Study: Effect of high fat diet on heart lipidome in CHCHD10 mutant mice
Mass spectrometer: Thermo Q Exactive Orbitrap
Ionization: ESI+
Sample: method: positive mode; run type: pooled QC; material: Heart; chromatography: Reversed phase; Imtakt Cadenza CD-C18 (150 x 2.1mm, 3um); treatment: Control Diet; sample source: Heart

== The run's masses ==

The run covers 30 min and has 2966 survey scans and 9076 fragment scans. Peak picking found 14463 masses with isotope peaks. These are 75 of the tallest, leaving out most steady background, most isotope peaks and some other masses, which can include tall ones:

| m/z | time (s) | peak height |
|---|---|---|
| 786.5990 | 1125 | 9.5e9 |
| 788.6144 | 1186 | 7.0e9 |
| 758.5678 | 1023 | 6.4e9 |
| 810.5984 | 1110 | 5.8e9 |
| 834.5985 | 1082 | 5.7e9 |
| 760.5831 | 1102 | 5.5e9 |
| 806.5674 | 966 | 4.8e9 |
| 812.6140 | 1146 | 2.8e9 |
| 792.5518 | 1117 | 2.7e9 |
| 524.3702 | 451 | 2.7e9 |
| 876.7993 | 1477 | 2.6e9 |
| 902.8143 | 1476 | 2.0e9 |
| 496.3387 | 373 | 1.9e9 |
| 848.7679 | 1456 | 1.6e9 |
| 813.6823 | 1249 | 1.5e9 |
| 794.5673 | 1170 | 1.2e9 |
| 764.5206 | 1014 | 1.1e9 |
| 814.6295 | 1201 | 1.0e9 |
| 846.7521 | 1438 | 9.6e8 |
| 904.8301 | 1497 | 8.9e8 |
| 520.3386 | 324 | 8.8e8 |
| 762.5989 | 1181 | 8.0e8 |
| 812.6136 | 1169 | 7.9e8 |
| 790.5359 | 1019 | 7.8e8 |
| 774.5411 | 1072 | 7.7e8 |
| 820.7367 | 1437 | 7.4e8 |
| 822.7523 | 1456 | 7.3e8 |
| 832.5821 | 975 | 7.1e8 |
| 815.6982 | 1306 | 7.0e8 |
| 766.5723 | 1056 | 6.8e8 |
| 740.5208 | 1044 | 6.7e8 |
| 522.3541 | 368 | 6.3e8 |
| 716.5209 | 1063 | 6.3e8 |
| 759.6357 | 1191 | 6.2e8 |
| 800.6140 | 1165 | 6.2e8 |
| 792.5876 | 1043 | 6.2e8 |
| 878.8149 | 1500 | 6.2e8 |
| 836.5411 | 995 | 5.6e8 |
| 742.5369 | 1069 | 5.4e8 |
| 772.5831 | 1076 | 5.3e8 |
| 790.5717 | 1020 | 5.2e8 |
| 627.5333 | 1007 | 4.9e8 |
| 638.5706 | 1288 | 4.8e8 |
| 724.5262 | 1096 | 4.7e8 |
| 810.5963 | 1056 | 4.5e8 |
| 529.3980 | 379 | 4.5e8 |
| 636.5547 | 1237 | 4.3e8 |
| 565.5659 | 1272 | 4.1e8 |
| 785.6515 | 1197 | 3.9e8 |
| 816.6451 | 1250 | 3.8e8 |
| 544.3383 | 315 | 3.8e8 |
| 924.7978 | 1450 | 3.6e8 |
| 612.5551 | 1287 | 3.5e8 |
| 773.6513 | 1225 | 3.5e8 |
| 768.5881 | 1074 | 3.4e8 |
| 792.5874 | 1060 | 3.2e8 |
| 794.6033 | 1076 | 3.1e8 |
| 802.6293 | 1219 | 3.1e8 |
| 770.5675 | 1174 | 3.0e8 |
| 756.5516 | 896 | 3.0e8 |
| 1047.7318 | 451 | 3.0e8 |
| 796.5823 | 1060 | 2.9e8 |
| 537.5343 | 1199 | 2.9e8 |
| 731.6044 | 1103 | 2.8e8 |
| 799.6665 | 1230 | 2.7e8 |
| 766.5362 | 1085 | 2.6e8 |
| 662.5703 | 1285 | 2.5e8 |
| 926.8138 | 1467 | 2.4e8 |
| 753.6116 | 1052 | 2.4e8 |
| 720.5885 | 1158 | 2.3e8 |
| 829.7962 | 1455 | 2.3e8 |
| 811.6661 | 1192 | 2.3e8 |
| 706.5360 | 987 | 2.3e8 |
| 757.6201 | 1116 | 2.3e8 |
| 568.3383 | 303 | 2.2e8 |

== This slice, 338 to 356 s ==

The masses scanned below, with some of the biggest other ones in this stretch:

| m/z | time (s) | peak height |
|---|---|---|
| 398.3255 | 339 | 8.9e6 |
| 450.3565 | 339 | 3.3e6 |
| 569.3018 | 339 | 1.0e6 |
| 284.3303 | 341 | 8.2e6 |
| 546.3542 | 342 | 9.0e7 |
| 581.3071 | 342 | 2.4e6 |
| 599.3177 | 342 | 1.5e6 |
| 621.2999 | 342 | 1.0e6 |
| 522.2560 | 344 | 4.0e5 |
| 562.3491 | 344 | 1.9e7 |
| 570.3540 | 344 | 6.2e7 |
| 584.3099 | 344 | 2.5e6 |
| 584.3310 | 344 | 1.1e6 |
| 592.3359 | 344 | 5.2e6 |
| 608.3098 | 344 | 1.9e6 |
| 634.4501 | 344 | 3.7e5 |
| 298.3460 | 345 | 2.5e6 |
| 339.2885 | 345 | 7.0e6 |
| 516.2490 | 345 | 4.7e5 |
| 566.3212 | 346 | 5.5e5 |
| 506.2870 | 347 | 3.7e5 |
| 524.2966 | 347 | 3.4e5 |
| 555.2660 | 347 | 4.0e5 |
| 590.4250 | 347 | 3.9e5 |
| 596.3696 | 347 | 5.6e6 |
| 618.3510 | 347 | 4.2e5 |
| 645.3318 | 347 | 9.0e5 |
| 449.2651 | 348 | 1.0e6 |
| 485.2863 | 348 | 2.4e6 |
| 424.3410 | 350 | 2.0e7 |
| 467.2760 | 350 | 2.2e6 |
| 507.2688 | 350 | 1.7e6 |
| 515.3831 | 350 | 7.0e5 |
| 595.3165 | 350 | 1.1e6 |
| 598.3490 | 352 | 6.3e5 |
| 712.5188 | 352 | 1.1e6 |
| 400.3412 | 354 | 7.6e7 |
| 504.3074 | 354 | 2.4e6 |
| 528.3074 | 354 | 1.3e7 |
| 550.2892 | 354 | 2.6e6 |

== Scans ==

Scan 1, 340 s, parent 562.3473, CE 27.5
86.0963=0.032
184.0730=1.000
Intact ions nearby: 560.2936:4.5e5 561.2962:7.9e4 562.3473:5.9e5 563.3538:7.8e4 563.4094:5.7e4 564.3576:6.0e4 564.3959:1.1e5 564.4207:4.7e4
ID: Likely the lipid PC 20:2 (C28H52NO8P, [M+H]+). This ion alone may not settle the call. Estimated probability 0.84.

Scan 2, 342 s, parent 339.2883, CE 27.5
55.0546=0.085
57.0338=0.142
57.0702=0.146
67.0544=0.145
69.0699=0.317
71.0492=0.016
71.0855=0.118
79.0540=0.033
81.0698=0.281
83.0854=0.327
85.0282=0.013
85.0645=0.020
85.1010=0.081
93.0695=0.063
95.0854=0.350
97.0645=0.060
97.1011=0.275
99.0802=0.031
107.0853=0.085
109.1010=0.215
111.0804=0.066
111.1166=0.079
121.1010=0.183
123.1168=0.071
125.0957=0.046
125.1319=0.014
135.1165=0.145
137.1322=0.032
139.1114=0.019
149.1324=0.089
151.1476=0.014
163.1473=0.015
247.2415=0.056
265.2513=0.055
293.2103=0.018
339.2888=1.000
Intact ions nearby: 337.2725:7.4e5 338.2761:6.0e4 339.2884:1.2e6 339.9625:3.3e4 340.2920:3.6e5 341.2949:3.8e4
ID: Composition C21H39O3+; not identified further. Estimated probability 1.00. Class: Glycerolipids. May be an in-source fragment.
Fragment ions: 55.0546 C4H7+ | 57.0338 C3H5O+ | 57.0702 C4H9+ | 67.0544 C5H7+ | 69.0699 C5H9+ | 71.0492 C4H7O+ | 71.0855 C5H11+ | 79.0540 C6H7+ | 81.0698 C6H9+ | 83.0854 C6H11+ | 85.0645 C5H9O+ | 85.1010 C6H13+ | 93.0695 C7H9+ | 95.0854 C7H11+ | 97.0645 C6H9O+ | 97.1011 C7H13+ | 99.0802 C6H11O+ | 107.0853 C8H11+ | 109.1010 C8H13+ | 111.0804 C7H11O+ | 111.1166 C8H15+ | 121.1010 C9H13+ | 123.1168 C9H15+ | 125.0957 C8H13O+ | 125.1319 C9H17+ | 135.1165 C10H15+ | 137.1322 C10H17+ | 139.1114 C9H15O+ | 149.1324 C11H17+ | 163.1473 C12H19+ | 247.2415 C18H31+ | 265.2513 C18H33O+ | 339.2888 precursor

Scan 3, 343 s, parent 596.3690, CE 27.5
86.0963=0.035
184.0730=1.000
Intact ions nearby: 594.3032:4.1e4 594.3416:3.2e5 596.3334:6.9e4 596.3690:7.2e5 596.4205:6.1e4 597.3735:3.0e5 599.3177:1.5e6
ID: [M+H]+ of LPC 24:6, C32H54NO7P. Estimated probability 0.99.

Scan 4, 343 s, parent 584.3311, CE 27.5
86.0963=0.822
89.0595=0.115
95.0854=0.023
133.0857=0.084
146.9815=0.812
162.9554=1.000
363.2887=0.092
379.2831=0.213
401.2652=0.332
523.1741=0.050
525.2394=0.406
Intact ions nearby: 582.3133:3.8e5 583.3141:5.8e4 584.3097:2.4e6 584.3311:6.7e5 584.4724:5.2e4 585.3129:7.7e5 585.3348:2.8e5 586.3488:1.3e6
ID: Comes out with scan 1, and the two masses fit one molecule, C28H52NO8P, as [M+H]+ there and [M+Na]+ here. The ion is then C28H52NNaO8P+.
Fragment ions: 86.0963 C5H12N+ | 146.9815 C2H5NaO4P+ | 363.2887 C23H39O3+ | 379.2831 C23H39O4+

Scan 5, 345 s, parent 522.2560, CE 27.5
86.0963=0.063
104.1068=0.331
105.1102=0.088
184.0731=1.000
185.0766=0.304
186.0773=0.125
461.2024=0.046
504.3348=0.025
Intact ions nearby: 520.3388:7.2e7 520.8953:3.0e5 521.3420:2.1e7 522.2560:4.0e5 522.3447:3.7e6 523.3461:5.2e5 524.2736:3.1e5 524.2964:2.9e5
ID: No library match. No formula scored well. By mass alone: 104.1068 C5H14NO+, 86.0963 C5H12N+. The spectrum may be mixed.

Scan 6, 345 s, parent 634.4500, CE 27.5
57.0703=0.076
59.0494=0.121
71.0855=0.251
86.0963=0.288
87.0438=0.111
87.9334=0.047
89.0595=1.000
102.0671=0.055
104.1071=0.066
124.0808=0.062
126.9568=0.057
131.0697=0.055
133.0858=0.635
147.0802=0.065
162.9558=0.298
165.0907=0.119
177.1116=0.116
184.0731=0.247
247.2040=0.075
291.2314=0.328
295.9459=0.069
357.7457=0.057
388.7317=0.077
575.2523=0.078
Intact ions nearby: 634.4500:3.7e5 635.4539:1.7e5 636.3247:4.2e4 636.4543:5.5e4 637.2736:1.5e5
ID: Composition C33H64NO10+; not identified further. Estimated probability 1.00. Class: Phenol ethers.
Fragment ions: 57.0703 C4H9+ | 59.0494 C3H7O+ | 71.0855 C5H11+ | 87.0438 C4H7O2+ | 89.0595 C4H9O2+ | 131.0697 C6H11O3+ | 133.0858 C6H13O3+ | 147.0802 C10H11O+ | 165.0907 C10H13O2+ | 177.1116 C8H17O4+ | 291.2314 C19H31O2+

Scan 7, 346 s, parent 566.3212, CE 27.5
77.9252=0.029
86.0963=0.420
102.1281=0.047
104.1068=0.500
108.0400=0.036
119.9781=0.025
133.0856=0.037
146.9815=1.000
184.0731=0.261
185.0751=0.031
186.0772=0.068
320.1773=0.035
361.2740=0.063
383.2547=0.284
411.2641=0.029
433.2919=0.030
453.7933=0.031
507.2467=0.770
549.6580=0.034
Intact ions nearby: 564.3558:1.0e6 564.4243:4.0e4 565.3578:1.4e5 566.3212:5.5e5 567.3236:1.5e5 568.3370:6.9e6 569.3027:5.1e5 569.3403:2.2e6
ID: Likely the lipid LPC 20:4 (C28H50NO7P, [M+Na]+). Estimated probability 0.84.
Fragment ions: 86.0963 C5H12N+ | 102.1281 C6H16N+ | 104.1068 C5H14NO+ | 146.9815 C2H5NaO4P+ | 361.2740 C23H37O3+ | 507.2467 C25H41NaO7P+

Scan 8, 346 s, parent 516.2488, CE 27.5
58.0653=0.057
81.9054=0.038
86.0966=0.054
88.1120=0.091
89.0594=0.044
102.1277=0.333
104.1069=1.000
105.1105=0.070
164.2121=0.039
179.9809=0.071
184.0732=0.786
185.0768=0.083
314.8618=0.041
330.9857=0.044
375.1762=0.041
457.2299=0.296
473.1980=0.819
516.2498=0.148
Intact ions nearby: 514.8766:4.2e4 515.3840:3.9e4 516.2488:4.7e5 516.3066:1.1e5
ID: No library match. No formula scored well. By mass alone: 104.1069 C5H14NO+, 102.1277 C6H16N+, 88.1120 C5H14N+, 86.0966 C5H12N+, 58.0653 C3H8N+.

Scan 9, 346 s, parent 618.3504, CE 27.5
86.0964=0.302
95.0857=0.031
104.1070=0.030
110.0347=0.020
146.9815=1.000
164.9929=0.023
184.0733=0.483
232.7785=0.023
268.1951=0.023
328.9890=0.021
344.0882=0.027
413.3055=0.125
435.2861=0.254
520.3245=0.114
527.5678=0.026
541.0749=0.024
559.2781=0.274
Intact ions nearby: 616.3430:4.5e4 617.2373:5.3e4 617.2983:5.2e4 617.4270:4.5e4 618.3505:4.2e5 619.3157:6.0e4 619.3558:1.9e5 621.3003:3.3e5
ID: Appears at about the same time as scan 3, and together they fit one molecule, C32H54NO7P, as [M+H]+ there and [M+Na]+ here. [M+Na]+ of LPC 24:6, C32H54NO7P. This ion alone may not settle the call. Estimated probability 0.93.
Fragment ions: 86.0964 C5H12N+ | 146.9815 C2H5NaO4P+ | 413.3055 C27H41O3+ | 559.2781 C29H45NaO7P+

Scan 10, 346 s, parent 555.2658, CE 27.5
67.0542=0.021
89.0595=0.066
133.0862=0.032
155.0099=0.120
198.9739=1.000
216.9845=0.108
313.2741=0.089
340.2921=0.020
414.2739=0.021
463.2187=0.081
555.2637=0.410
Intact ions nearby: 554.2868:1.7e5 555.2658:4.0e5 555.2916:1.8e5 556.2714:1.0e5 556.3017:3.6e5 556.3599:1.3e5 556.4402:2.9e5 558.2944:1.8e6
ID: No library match. Ranked ion formulas (unconfirmed): C28H40N2NaO8+ 0.35. By mass alone: 89.0595 C4H9O2+.

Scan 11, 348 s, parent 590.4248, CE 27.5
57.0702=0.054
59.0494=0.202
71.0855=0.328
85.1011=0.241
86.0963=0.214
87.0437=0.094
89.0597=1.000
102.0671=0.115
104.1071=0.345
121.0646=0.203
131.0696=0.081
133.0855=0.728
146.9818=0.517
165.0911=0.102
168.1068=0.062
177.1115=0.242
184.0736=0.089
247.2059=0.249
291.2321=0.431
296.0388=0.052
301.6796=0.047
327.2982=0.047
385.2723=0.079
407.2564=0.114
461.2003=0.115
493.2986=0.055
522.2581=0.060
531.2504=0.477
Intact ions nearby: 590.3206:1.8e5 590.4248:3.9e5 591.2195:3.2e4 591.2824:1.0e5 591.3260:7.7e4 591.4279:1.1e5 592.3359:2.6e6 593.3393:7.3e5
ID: Best ion formula, uncertain: C31H60NO9+. Estimated probability 0.86.
Fragment ions: 57.0702 C4H9+ | 59.0494 C3H7O+ | 71.0855 C5H11+ | 85.1011 C6H13+ | 87.0437 C4H7O2+ | 121.0646 C8H9O+ | 131.0696 C6H11O3+ | 165.0911 C10H13O2+ | 247.2059 C17H27O+ | 291.2321 C19H31O2+

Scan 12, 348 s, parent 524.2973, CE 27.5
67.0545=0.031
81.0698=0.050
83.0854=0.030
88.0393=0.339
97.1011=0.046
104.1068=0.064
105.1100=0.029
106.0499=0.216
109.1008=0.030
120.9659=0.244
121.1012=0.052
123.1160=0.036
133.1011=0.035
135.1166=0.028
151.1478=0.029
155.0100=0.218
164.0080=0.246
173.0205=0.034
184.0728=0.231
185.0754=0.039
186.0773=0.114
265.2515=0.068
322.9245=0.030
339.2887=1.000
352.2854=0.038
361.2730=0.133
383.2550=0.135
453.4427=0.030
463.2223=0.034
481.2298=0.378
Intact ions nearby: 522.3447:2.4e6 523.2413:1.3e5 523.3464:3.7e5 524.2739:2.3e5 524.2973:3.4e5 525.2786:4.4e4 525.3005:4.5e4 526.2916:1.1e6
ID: C24H47NO9P+; most likely C24H46NO9P as [M+H]+. No structure assigned. Estimated probability 0.95. Class: Glycerophospholipids.
Fragment ions: 81.0698 C6H9+ | 88.0393 C3H6NO2+ | 97.1011 C7H13+ | 104.1068 C5H14NO+ | 106.0499 C3H8NO3+ | 121.1012 C9H13+ | 155.0100 C3H8O5P+ | 265.2515 C18H33O+ | 339.2887 C21H39O3+ | 361.2730 C23H37O3+ | 383.2550 C18H40O6P+

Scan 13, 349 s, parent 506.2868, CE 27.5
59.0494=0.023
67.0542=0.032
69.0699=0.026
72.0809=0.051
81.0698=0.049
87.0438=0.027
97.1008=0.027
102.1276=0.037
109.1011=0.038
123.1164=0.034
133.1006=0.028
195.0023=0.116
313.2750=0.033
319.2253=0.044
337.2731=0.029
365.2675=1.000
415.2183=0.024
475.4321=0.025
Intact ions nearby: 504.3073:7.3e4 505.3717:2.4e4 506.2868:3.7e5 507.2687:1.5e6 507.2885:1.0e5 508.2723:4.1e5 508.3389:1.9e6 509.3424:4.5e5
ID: Best ion formula, uncertain: C24H45NO8P+. Estimated probability 0.84. Class: Glycerophospholipids.
Fragment ions: 72.0809 C4H10N+ | 81.0698 C6H9+ | 319.2253 C20H31O3+ | 365.2675 C22H37O4+

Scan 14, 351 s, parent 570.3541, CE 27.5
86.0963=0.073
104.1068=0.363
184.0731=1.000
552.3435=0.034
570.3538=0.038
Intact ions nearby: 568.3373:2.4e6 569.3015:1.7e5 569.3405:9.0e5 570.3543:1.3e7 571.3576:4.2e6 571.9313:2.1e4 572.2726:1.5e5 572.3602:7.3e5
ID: Fragments are those of a lysophosphatidylcholine. Mass fits LPC 22:5, C30H52NO7P, as [M+H]+.
Fragment ions: 86.0963 C5H12N+ | 104.1068 C5H14NO+ | 570.3538 precursor

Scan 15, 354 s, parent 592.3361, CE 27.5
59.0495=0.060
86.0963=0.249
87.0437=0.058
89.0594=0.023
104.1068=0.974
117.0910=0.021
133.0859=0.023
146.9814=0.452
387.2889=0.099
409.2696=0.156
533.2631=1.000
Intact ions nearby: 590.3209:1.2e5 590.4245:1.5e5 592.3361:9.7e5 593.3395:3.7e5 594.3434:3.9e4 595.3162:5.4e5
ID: Appears at about the same time as scan 14, and together they fit one molecule, C30H52NO7P, as [M+H]+ there and [M+Na]+ here. Tentatively the lipid LPC 22:5 (C30H52NO7P, [M+Na]+). Estimated probability 0.57.
Fragment ions: 59.0495 C3H7O+ | 86.0963 C5H12N+ | 87.0437 C4H7O2+ | 104.1068 C5H14NO+ | 146.9814 C2H5NaO4P+ | 387.2889 C25H39O3+ | 533.2631 C27H43NaO7P+

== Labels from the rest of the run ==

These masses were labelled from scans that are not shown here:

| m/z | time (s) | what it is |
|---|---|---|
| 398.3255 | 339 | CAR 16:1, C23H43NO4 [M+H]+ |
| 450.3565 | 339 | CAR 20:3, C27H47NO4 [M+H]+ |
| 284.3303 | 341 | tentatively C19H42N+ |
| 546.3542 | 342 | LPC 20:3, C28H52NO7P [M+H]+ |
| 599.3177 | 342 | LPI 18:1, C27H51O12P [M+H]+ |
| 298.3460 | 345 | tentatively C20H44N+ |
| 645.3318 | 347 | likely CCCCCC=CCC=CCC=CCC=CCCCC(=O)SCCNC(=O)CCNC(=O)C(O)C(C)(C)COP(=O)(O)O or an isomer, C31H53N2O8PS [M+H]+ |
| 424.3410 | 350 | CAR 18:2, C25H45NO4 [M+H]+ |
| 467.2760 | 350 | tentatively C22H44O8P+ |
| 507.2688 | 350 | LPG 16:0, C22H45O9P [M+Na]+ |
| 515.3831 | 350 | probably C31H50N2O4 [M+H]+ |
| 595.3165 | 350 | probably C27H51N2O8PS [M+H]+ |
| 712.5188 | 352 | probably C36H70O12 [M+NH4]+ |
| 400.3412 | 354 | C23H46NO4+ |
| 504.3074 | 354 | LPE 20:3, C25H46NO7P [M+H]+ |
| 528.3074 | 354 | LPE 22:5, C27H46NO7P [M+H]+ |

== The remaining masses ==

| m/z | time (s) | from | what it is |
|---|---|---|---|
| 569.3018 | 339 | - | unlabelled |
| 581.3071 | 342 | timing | probably [M+H-H2O]+ of the molecule that gives 599.3177 (LPI 18:1) |
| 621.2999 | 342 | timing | probably [M+Na]+ of the molecule that gives 599.3177 (LPI 18:1) |
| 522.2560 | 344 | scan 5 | unlabelled |
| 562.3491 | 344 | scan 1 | likely PC 20:2, C28H52NO8P [M+H]+ |
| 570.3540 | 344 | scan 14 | LPC 22:5, C30H52NO7P [M+H]+ |
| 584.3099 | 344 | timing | probably [M+K]+ of the molecule that gives 546.3542 (LPC 20:3) |
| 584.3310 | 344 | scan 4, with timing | probably [M+Na]+ of the molecule that gives 562.3491 (likely PC 20:2) |
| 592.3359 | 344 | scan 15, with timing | probably [M+Na]+ of the molecule that gives 570.3540 (LPC 22:5) |
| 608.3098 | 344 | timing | probably [M+K]+ of the molecule that gives 570.3540 (LPC 22:5) |
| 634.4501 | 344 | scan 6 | C33H64NO10+ |
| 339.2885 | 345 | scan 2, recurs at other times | C21H39O3+ (perhaps background, or a peak's tail) |
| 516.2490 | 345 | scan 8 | unlabelled |
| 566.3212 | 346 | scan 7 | likely LPC 20:4, C28H50NO7P [M+Na]+ |
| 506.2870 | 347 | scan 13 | tentatively C24H45NO8P+ |
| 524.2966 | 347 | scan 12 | probably C24H46NO9P [M+H]+ |
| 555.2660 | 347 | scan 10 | unlabelled |
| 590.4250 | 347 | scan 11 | tentatively C31H60NO9+ |
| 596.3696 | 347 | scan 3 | LPC 24:6, C32H54NO7P [M+H]+ |
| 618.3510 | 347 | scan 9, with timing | probably [M+Na]+ of the molecule that gives 596.3696 (LPC 24:6) |
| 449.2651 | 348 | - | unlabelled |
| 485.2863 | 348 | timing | probably [M+H]+ of the molecule that gives 507.2688 (LPG 16:0) |
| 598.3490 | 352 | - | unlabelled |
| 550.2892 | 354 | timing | probably [M+Na]+ of the molecule that gives 528.3074 (LPE 22:5) |

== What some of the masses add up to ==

- At 342 s, 2 masses probably come from one molecule, LPC 20:3 (C28H52NO7P): 546.3542 [M+H]+ and 584.3099 [M+K]+.
- At 342 s, 3 masses probably come from one molecule, LPI 18:1 (C27H51O12P): 599.3177 [M+H]+, 621.2999 [M+Na]+ and 581.3071 [M+H-H2O]+.
- At 344 s, 3 masses probably come from one molecule, LPC 22:5 (C30H52NO7P): 570.3540 [M+H]+, 592.3359 [M+Na]+ and 608.3098 [M+K]+.
- At 344 s, 2 masses probably come from one molecule, likely PC 20:2 (C28H52NO8P): 562.3491 [M+H]+ and 584.3310 [M+Na]+.
- At 347 s, 2 masses probably come from one molecule, LPC 24:6 (C32H54NO7P): 596.3696 [M+H]+ and 618.3510 [M+Na]+.
- At 350 s, 2 masses probably come from one molecule, LPG 16:0 (C22H45O9P): 507.2688 [M+Na]+ and 485.2863 [M+H]+.
- At 354 s, 2 masses probably come from one molecule, LPE 22:5 (C27H46NO7P): 528.3074 [M+H]+ and 550.2892 [M+Na]+.